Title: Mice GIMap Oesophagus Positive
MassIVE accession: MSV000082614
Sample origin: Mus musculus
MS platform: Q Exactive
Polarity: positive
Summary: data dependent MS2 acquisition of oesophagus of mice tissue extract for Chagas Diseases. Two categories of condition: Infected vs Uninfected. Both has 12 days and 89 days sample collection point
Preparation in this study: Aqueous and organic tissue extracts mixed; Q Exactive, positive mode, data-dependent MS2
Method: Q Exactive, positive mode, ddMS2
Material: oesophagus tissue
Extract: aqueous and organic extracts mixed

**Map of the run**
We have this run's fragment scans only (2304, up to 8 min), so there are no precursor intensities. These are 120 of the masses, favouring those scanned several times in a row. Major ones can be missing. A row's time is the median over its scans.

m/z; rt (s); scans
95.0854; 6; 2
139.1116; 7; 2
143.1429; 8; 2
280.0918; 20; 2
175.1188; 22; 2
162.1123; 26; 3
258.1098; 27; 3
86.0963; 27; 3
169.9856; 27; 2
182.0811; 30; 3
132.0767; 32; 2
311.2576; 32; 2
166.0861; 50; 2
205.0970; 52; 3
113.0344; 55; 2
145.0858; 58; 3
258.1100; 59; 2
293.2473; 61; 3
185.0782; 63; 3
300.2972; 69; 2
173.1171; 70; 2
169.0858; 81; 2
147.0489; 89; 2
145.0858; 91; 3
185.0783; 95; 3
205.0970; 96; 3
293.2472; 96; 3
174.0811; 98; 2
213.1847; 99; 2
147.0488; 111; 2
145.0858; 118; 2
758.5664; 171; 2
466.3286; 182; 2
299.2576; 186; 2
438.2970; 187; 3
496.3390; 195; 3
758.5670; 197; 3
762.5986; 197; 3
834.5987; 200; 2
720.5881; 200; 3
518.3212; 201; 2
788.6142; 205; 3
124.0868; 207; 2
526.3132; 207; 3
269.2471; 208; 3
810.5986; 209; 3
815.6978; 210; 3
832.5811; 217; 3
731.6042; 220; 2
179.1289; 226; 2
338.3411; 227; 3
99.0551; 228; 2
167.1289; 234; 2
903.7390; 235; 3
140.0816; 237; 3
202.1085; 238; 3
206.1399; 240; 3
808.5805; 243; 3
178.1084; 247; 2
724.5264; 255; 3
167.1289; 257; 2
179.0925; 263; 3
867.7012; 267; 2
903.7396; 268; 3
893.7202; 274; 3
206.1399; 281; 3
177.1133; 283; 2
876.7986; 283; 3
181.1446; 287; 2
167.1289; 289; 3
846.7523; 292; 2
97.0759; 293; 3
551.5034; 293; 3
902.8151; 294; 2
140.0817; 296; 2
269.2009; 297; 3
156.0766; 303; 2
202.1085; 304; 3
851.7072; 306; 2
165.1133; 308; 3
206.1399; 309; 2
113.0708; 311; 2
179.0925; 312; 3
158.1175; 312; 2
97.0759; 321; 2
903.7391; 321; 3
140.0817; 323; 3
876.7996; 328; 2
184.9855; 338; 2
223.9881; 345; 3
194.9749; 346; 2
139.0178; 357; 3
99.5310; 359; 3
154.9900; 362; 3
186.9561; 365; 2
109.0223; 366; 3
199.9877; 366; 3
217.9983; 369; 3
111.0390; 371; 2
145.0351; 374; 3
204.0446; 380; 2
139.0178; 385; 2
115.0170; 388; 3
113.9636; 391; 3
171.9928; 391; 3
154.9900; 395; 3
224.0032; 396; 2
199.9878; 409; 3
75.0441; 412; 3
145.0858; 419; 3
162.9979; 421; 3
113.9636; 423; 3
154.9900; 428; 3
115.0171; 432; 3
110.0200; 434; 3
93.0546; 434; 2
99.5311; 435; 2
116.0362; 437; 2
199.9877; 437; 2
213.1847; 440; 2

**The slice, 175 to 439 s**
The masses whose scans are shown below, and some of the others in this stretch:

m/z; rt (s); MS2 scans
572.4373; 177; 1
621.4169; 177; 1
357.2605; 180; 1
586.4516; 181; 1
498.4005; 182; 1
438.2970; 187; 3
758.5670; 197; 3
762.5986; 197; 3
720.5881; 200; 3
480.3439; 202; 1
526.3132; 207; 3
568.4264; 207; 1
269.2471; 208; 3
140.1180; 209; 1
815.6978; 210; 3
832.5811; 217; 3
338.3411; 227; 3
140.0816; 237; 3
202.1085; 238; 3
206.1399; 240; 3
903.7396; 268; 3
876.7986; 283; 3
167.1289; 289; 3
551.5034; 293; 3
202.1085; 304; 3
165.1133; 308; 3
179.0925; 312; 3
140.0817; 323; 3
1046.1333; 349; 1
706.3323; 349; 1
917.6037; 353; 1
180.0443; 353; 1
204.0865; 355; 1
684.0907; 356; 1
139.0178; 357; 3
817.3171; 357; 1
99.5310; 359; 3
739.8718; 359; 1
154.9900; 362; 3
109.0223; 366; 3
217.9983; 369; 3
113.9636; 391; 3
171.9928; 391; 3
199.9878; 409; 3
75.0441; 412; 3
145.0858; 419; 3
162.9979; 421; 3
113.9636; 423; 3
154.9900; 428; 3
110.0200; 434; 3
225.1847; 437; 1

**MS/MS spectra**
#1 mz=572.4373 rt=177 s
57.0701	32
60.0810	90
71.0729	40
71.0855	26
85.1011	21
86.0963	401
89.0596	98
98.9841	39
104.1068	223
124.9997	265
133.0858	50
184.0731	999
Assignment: Small ions: 133.0858 C6H13O3+, 104.1068 C5H14NO+, 89.0596 C4H9O2+, 86.0963 C5H12N+, 60.0810 C3H10N+. Often a marker: 104.1068 (choline); isomers are possible. No formula scored well. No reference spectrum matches.

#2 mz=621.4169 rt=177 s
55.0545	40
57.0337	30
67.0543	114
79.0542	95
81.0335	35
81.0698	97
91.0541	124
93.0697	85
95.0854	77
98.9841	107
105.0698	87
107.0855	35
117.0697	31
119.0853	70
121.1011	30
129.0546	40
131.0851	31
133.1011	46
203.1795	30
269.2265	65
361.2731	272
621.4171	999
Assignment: Ion C30H62NaO11+, likely [M+Na]+ of C30H62O11; structure open. This ion alone may not settle the call. Estimated probability 0.92.
Fragment ions:
  m/z 55.0545 C4H7+
  m/z 57.0337 C3H5O+
  m/z 67.0543 C5H7+
  m/z 79.0542 C6H7+
  m/z 81.0335 C5H5O+
  m/z 81.0698 C6H9+
  m/z 91.0541 C7H7+
  m/z 93.0697 C7H9+
  m/z 95.0854 C7H11+
  m/z 105.0698 C8H9+
  m/z 107.0855 C8H11+
  m/z 117.0697 C9H9+
  m/z 119.0853 C9H11+
  m/z 121.1011 C9H13+
  m/z 129.0546 C6H9O3+
  m/z 131.0851 C10H11+
  m/z 133.1011 C10H13+
  m/z 203.1795 C15H23+
  m/z 269.2265 C20H29+
  m/z 621.4171 C30H62NaO11+ (precursor)

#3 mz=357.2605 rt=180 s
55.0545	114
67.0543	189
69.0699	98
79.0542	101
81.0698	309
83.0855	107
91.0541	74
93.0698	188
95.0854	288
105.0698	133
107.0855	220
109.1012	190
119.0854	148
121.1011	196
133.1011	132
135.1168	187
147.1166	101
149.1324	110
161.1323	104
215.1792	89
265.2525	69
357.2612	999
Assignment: Tentative composition C18H38NaO5+. This ion alone may not settle the call. Estimated probability 0.66.
Fragment ions:
  m/z 55.0545 C4H7+
  m/z 67.0543 C5H7+
  m/z 69.0699 C5H9+
  m/z 79.0542 C6H7+
  m/z 81.0698 C6H9+
  m/z 83.0855 C6H11+
  m/z 91.0541 C7H7+
  m/z 93.0698 C7H9+
  m/z 95.0854 C7H11+
  m/z 105.0698 C8H9+
  m/z 107.0855 C8H11+
  m/z 109.1012 C8H13+
  m/z 119.0854 C9H11+
  m/z 121.1011 C9H13+
  m/z 133.1011 C10H13+
  m/z 135.1168 C10H15+
  m/z 147.1166 C11H15+
  m/z 149.1324 C11H17+
  m/z 161.1323 C12H17+
  m/z 215.1792 C16H23+
  m/z 265.2525 C18H33O+
  m/z 357.2612 C18H38NaO5+ (precursor)

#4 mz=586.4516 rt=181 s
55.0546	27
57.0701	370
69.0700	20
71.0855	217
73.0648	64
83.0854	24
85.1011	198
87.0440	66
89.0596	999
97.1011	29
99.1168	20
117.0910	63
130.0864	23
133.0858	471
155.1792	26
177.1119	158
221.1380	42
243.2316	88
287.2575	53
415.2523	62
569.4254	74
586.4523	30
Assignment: [M+NH4]+ of C29H60O10; a weak lead is CCCCCCCCCCCOCCOCCOCCOCCOCCOCCOCCOCCOCCO or something close to it. Estimated probability 0.62.
Fragment ions:
  m/z 57.0701 C4H9+
  m/z 71.0855 C5H11+
  m/z 73.0648 C4H9O+
  m/z 85.1011 C6H13+
  m/z 87.0440 C4H7O2+
  m/z 89.0596 C4H9O2+
  m/z 117.0910 C6H13O2+
  m/z 133.0858 C6H13O3+
  m/z 177.1119 C8H17O4+
  m/z 221.1380 C10H21O5+
  m/z 243.2316 C15H31O2+
  m/z 287.2575 C17H35O3+
  m/z 415.2523 C18H39O10+
  m/z 569.4254 C29H61O10+
  m/z 586.4523 C29H64NO10+ (precursor)

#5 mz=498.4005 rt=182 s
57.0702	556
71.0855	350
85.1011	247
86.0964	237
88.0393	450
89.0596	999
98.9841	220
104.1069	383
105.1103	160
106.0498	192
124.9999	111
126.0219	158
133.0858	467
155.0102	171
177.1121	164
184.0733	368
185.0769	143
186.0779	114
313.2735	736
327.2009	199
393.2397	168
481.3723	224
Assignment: Small ions: 133.0858 C6H13O3+, 106.0498 C3H8NO3+, 104.1069 C5H14NO+, 89.0596 C4H9O2+, 88.0393 C3H6NO2+, 86.0964 C5H12N+, 85.1011 C6H13+, 71.0855 C5H11+, 57.0702 C4H9+. Often a marker: 133.0858 (polyethylene glycol unit), 104.1069 (choline), 89.0596 (polyethylene glycol unit); isomers are possible. No formula scored well. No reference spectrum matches.

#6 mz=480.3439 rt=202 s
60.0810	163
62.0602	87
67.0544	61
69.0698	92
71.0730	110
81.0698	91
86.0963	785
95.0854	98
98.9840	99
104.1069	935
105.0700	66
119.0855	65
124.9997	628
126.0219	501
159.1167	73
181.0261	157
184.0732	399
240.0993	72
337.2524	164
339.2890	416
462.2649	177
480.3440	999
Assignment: Tentatively the lipid LPC O-16:1 (C24H50NO6P, [M+H]+). This ion alone may not settle the call. Estimated probability 0.53.
Fragment ions:
  m/z 60.0810 C3H10N+
  m/z 62.0602 C2H8NO+
  m/z 67.0544 C5H7+
  m/z 69.0698 C5H9+
  m/z 81.0698 C6H9+
  m/z 86.0963 C5H12N+
  m/z 95.0854 C7H11+
  m/z 98.9840 H4O4P+
  m/z 104.1069 C5H14NO+
  m/z 105.0700 C8H9+
  m/z 119.0855 C9H11+
  m/z 124.9997 C2H6O4P+
  m/z 159.1167 C12H15+
  m/z 181.0261 C5H10O5P+
  m/z 184.0732 C5H15NO4P+
  m/z 240.0993 C8H19NO5P+
  m/z 339.2890 C21H39O3+
  m/z 480.3440 C24H51NO6P+ (precursor)

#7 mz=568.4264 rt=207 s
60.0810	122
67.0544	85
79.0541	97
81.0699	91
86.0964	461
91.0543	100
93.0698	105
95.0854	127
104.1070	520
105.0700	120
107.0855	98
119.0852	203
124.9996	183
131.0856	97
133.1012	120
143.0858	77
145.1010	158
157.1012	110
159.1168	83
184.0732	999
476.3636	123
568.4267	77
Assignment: Small ions: 159.1168 C12H15+, 157.1012 C12H13+, 145.1010 C11H13+, 143.0858 C11H11+, 133.1012 C10H13+, 131.0856 C10H11+, 119.0852 C9H11+, 107.0855 C8H11+, 105.0700 C8H9+, 104.1070 C5H14NO+, 95.0854 C7H11+, 93.0698 C7H9+, 91.0543 C7H7+, 86.0964 C5H12N+, 81.0699 C6H9+, 79.0541 C6H7+, 67.0544 C5H7+, 60.0810 C3H10N+. Often a marker: 104.1070 (choline); isomers are possible. No formula scored well. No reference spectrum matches.

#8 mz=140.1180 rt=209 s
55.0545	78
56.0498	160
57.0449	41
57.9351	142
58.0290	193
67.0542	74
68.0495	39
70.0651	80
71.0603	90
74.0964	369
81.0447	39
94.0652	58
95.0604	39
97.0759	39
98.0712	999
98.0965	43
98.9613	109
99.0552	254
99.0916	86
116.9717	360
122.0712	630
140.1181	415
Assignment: The ion is C7H14N3+.

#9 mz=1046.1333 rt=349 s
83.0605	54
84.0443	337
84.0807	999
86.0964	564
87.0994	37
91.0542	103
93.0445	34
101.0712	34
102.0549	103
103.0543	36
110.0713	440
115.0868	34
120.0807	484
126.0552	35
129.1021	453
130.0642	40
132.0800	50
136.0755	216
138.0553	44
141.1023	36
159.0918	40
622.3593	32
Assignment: Small ions: 136.0755 C8H10NO+, 129.1021 C6H13N2O+, 120.0807 C8H10N+, 110.0713 C5H8N3+, 102.0549 C4H8NO2+, 91.0542 C7H7+, 86.0964 C5H12N+, 84.0807 C5H10N+, 84.0443 C4H6NO+, 83.0605 C4H7N2+. Often a marker: 136.0755 (tyrosine immonium), 120.0807 (phenylalanine immonium), 110.0713 (histidine immonium); isomers are possible. No formula scored well. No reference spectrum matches.

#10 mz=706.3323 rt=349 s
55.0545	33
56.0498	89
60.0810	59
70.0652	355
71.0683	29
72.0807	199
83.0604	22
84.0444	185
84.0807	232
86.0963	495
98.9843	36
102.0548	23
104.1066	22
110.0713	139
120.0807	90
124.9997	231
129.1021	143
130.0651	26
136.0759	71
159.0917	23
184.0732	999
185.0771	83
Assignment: Small ions: 136.0759 C8H10NO+, 129.1021 C6H13N2O+, 120.0807 C8H10N+, 110.0713 C5H8N3+, 86.0963 C5H12N+, 84.0807 C5H10N+, 84.0444 C4H6NO+, 72.0807 C4H10N+, 70.0652 C4H8N+, 60.0810 C3H10N+, 56.0498 C3H6N+. Often a marker: 84.0807 (lysine or pipecolate immonium), 84.0444 (glutamate or glutamine fragment), 70.0652 (proline immonium); isomers are possible. No formula scored well. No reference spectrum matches.

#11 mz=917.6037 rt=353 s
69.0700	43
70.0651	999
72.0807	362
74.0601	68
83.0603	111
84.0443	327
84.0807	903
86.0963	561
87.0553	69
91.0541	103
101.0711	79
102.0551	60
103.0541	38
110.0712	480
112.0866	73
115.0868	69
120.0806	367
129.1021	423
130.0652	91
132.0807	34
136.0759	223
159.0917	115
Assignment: Small ions: 159.0917 C10H11N2+, 136.0759 C8H10NO+, 130.0652 C9H8N+, 129.1021 C6H13N2O+, 120.0806 C8H10N+, 115.0868 C5H11N2O+, 112.0866 C5H10N3+, 110.0712 C5H8N3+, 102.0551 C4H8NO2+, 101.0711 C4H9N2O+, 91.0541 C7H7+, 87.0553 C3H7N2O+, 86.0963 C5H12N+, 84.0807 C5H10N+, 84.0443 C4H6NO+, 83.0603 C4H7N2+, 74.0601 C3H8NO+, 72.0807 C4H10N+, 70.0651 C4H8N+. Often a marker: 136.0759 (tyrosine immonium), 120.0806 (phenylalanine immonium), 110.0712 (histidine immonium); isomers are possible. No formula scored well. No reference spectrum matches.

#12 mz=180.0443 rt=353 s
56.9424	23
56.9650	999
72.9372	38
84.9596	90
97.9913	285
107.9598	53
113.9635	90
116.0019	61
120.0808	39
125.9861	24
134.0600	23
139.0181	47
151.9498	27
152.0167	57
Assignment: Likely calcium adduct ion: CaC6H10N3O+. Estimated probability 0.53.

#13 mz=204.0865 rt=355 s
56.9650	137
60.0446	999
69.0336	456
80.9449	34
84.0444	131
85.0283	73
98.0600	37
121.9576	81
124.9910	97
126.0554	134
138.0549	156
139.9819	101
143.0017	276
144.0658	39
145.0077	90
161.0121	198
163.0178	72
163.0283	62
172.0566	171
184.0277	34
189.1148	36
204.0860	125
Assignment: Ion C8H14NO5+, likely [M+H-H2O]+ of C8H15NO6; structure open. This scan alone may not settle the call. Estimated probability 0.80.
Fragment ions:
  m/z 60.0446 C2H6NO+
  m/z 69.0336 C4H5O+
  m/z 84.0444 C4H6NO+
  m/z 85.0283 C4H5O2+
  m/z 126.0554 C6H8NO2+
  m/z 138.0549 C7H8NO2+
  m/z 204.0860 C8H14NO5+ (precursor)
Chance of each structure:
  N-acetylglucosamine, CC(=O)NC1C(O)OC(CO)C(O)C1O as [M+H-H2O]+ 0.09
  N-Acetyl-glucopyranosylamine, CC(=O)NC1OC(CO)C(O)C(O)C1O as [M+H-H2O]+ 0.07
  CC(=O)NC1C(O)C(O)OC(CO)C1O as [M+H-H2O]+ 0.06
  CC1=NC2C(O1)OC(CO)C(O)C2O as [M+H]+ 0.04
  not listed 0.74

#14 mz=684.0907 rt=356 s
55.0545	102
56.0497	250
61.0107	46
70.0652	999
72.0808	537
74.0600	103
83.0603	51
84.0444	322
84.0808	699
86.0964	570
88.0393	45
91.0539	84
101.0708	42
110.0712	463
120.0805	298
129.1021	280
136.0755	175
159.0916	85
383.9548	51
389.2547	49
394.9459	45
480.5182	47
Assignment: Small ions: 159.0916 C10H11N2+, 136.0755 C8H10NO+, 129.1021 C6H13N2O+, 120.0805 C8H10N+, 110.0712 C5H8N3+, 91.0539 C7H7+, 86.0964 C5H12N+, 84.0808 C5H10N+, 84.0444 C4H6NO+, 83.0603 C4H7N2+, 74.0600 C3H8NO+, 72.0808 C4H10N+, 70.0652 C4H8N+, 56.0497 C3H6N+, 55.0545 C4H7+. Often a marker: 136.0755 (tyrosine immonium), 120.0805 (phenylalanine immonium), 110.0712 (histidine immonium); isomers are possible. No formula scored well. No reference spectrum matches.

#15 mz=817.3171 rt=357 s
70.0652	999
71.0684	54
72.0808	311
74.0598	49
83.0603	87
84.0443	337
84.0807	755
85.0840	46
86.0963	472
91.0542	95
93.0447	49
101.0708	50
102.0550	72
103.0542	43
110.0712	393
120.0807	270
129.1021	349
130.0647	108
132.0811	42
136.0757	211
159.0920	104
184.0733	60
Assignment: Small ions: 159.0920 C10H11N2+, 136.0757 C8H10NO+, 130.0647 C9H8N+, 129.1021 C6H13N2O+, 120.0807 C8H10N+, 110.0712 C5H8N3+, 102.0550 C4H8NO2+, 101.0708 C4H9N2O+, 91.0542 C7H7+, 86.0963 C5H12N+, 84.0807 C5H10N+, 84.0443 C4H6NO+, 83.0603 C4H7N2+, 72.0808 C4H10N+, 70.0652 C4H8N+. Often a marker: 136.0757 (tyrosine immonium), 120.0807 (phenylalanine immonium), 110.0712 (histidine immonium); isomers are possible. No formula scored well. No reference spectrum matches.

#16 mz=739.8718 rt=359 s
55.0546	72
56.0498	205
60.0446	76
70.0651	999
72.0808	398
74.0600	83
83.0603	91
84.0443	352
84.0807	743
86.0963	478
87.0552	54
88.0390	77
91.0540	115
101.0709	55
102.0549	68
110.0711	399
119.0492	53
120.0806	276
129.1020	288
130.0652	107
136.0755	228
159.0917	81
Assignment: Small ions: 159.0917 C10H11N2+, 136.0755 C8H10NO+, 130.0652 C9H8N+, 129.1020 C6H13N2O+, 120.0806 C8H10N+, 110.0711 C5H8N3+, 102.0549 C4H8NO2+, 101.0709 C4H9N2O+, 91.0540 C7H7+, 88.0390 C3H6NO2+, 87.0552 C3H7N2O+, 86.0963 C5H12N+, 84.0807 C5H10N+, 84.0443 C4H6NO+, 83.0603 C4H7N2+, 74.0600 C3H8NO+, 72.0808 C4H10N+, 70.0651 C4H8N+, 60.0446 C2H6NO+, 56.0498 C3H6N+, 55.0546 C4H7+. Often a marker: 136.0755 (tyrosine immonium), 120.0806 (phenylalanine immonium), 110.0711 (histidine immonium); isomers are possible. No formula scored well. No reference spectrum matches.

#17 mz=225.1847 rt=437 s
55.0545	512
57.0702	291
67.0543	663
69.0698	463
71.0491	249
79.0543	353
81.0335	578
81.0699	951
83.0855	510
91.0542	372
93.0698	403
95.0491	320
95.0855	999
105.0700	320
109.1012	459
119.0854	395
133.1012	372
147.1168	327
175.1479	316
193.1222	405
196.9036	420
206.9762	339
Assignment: The ion is C14H25O2+. Estimated probability 0.99.
Fragment ions:
  m/z 55.0545 C4H7+
  m/z 57.0702 C4H9+
  m/z 67.0543 C5H7+
  m/z 69.0698 C5H9+
  m/z 71.0491 C4H7O+
  m/z 79.0543 C6H7+
  m/z 81.0335 C5H5O+
  m/z 81.0699 C6H9+
  m/z 83.0855 C6H11+
  m/z 91.0542 C7H7+
  m/z 93.0698 C7H9+
  m/z 95.0491 C6H7O+
  m/z 95.0855 C7H11+
  m/z 105.0700 C8H9+
  m/z 109.1012 C8H13+
  m/z 119.0854 C9H11+
  m/z 147.1168 C11H15+
  m/z 175.1479 C13H19+

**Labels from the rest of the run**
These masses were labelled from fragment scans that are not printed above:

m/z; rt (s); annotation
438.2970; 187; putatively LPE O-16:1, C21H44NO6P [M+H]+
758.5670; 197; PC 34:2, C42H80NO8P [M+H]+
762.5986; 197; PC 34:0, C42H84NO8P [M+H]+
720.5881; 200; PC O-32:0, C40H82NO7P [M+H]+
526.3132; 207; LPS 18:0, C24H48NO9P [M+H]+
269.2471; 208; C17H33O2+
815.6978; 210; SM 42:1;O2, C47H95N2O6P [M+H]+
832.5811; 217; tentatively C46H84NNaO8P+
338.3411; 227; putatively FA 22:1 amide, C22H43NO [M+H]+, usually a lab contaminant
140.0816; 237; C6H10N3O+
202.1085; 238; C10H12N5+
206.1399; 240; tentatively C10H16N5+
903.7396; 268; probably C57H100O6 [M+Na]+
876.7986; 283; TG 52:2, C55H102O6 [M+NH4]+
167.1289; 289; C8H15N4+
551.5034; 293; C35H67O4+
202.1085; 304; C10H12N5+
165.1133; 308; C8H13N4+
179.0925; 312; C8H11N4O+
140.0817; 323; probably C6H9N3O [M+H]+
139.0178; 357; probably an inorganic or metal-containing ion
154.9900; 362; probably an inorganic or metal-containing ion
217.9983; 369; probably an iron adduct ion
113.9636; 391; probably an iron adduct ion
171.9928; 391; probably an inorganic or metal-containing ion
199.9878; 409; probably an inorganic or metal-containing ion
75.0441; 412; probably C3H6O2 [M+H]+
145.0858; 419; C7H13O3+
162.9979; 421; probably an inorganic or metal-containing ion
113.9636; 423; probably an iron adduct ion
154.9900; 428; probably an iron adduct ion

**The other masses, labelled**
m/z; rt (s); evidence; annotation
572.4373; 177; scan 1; unlabelled
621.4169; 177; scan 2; probably C30H62O11 [M+Na]+
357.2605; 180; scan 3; tentatively C18H38NaO5+
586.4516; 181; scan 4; tentatively CCCCCCCCCCCOCCOCCOCCOCCOCCOCCOCCOCCOCCO or an isomer, C29H60O10 [M+NH4]+, usually a lab contaminant
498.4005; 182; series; likely a PEG-type polymer or detergent, one of a series 44.026 Da apart in neutral mass
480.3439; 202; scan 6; tentatively LPC O-16:1, C24H50NO6P [M+H]+
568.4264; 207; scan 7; unlabelled
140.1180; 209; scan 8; probably C7H14N3+
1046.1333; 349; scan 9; unlabelled
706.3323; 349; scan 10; unlabelled
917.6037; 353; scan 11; unlabelled
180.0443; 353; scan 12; probably a calcium adduct ion
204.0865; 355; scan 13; probably C8H15NO6 [M+H-H2O]+
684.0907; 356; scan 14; unlabelled
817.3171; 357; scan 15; unlabelled
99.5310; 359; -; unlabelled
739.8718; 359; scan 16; unlabelled
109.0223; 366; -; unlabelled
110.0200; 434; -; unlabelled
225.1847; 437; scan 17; C14H25O2+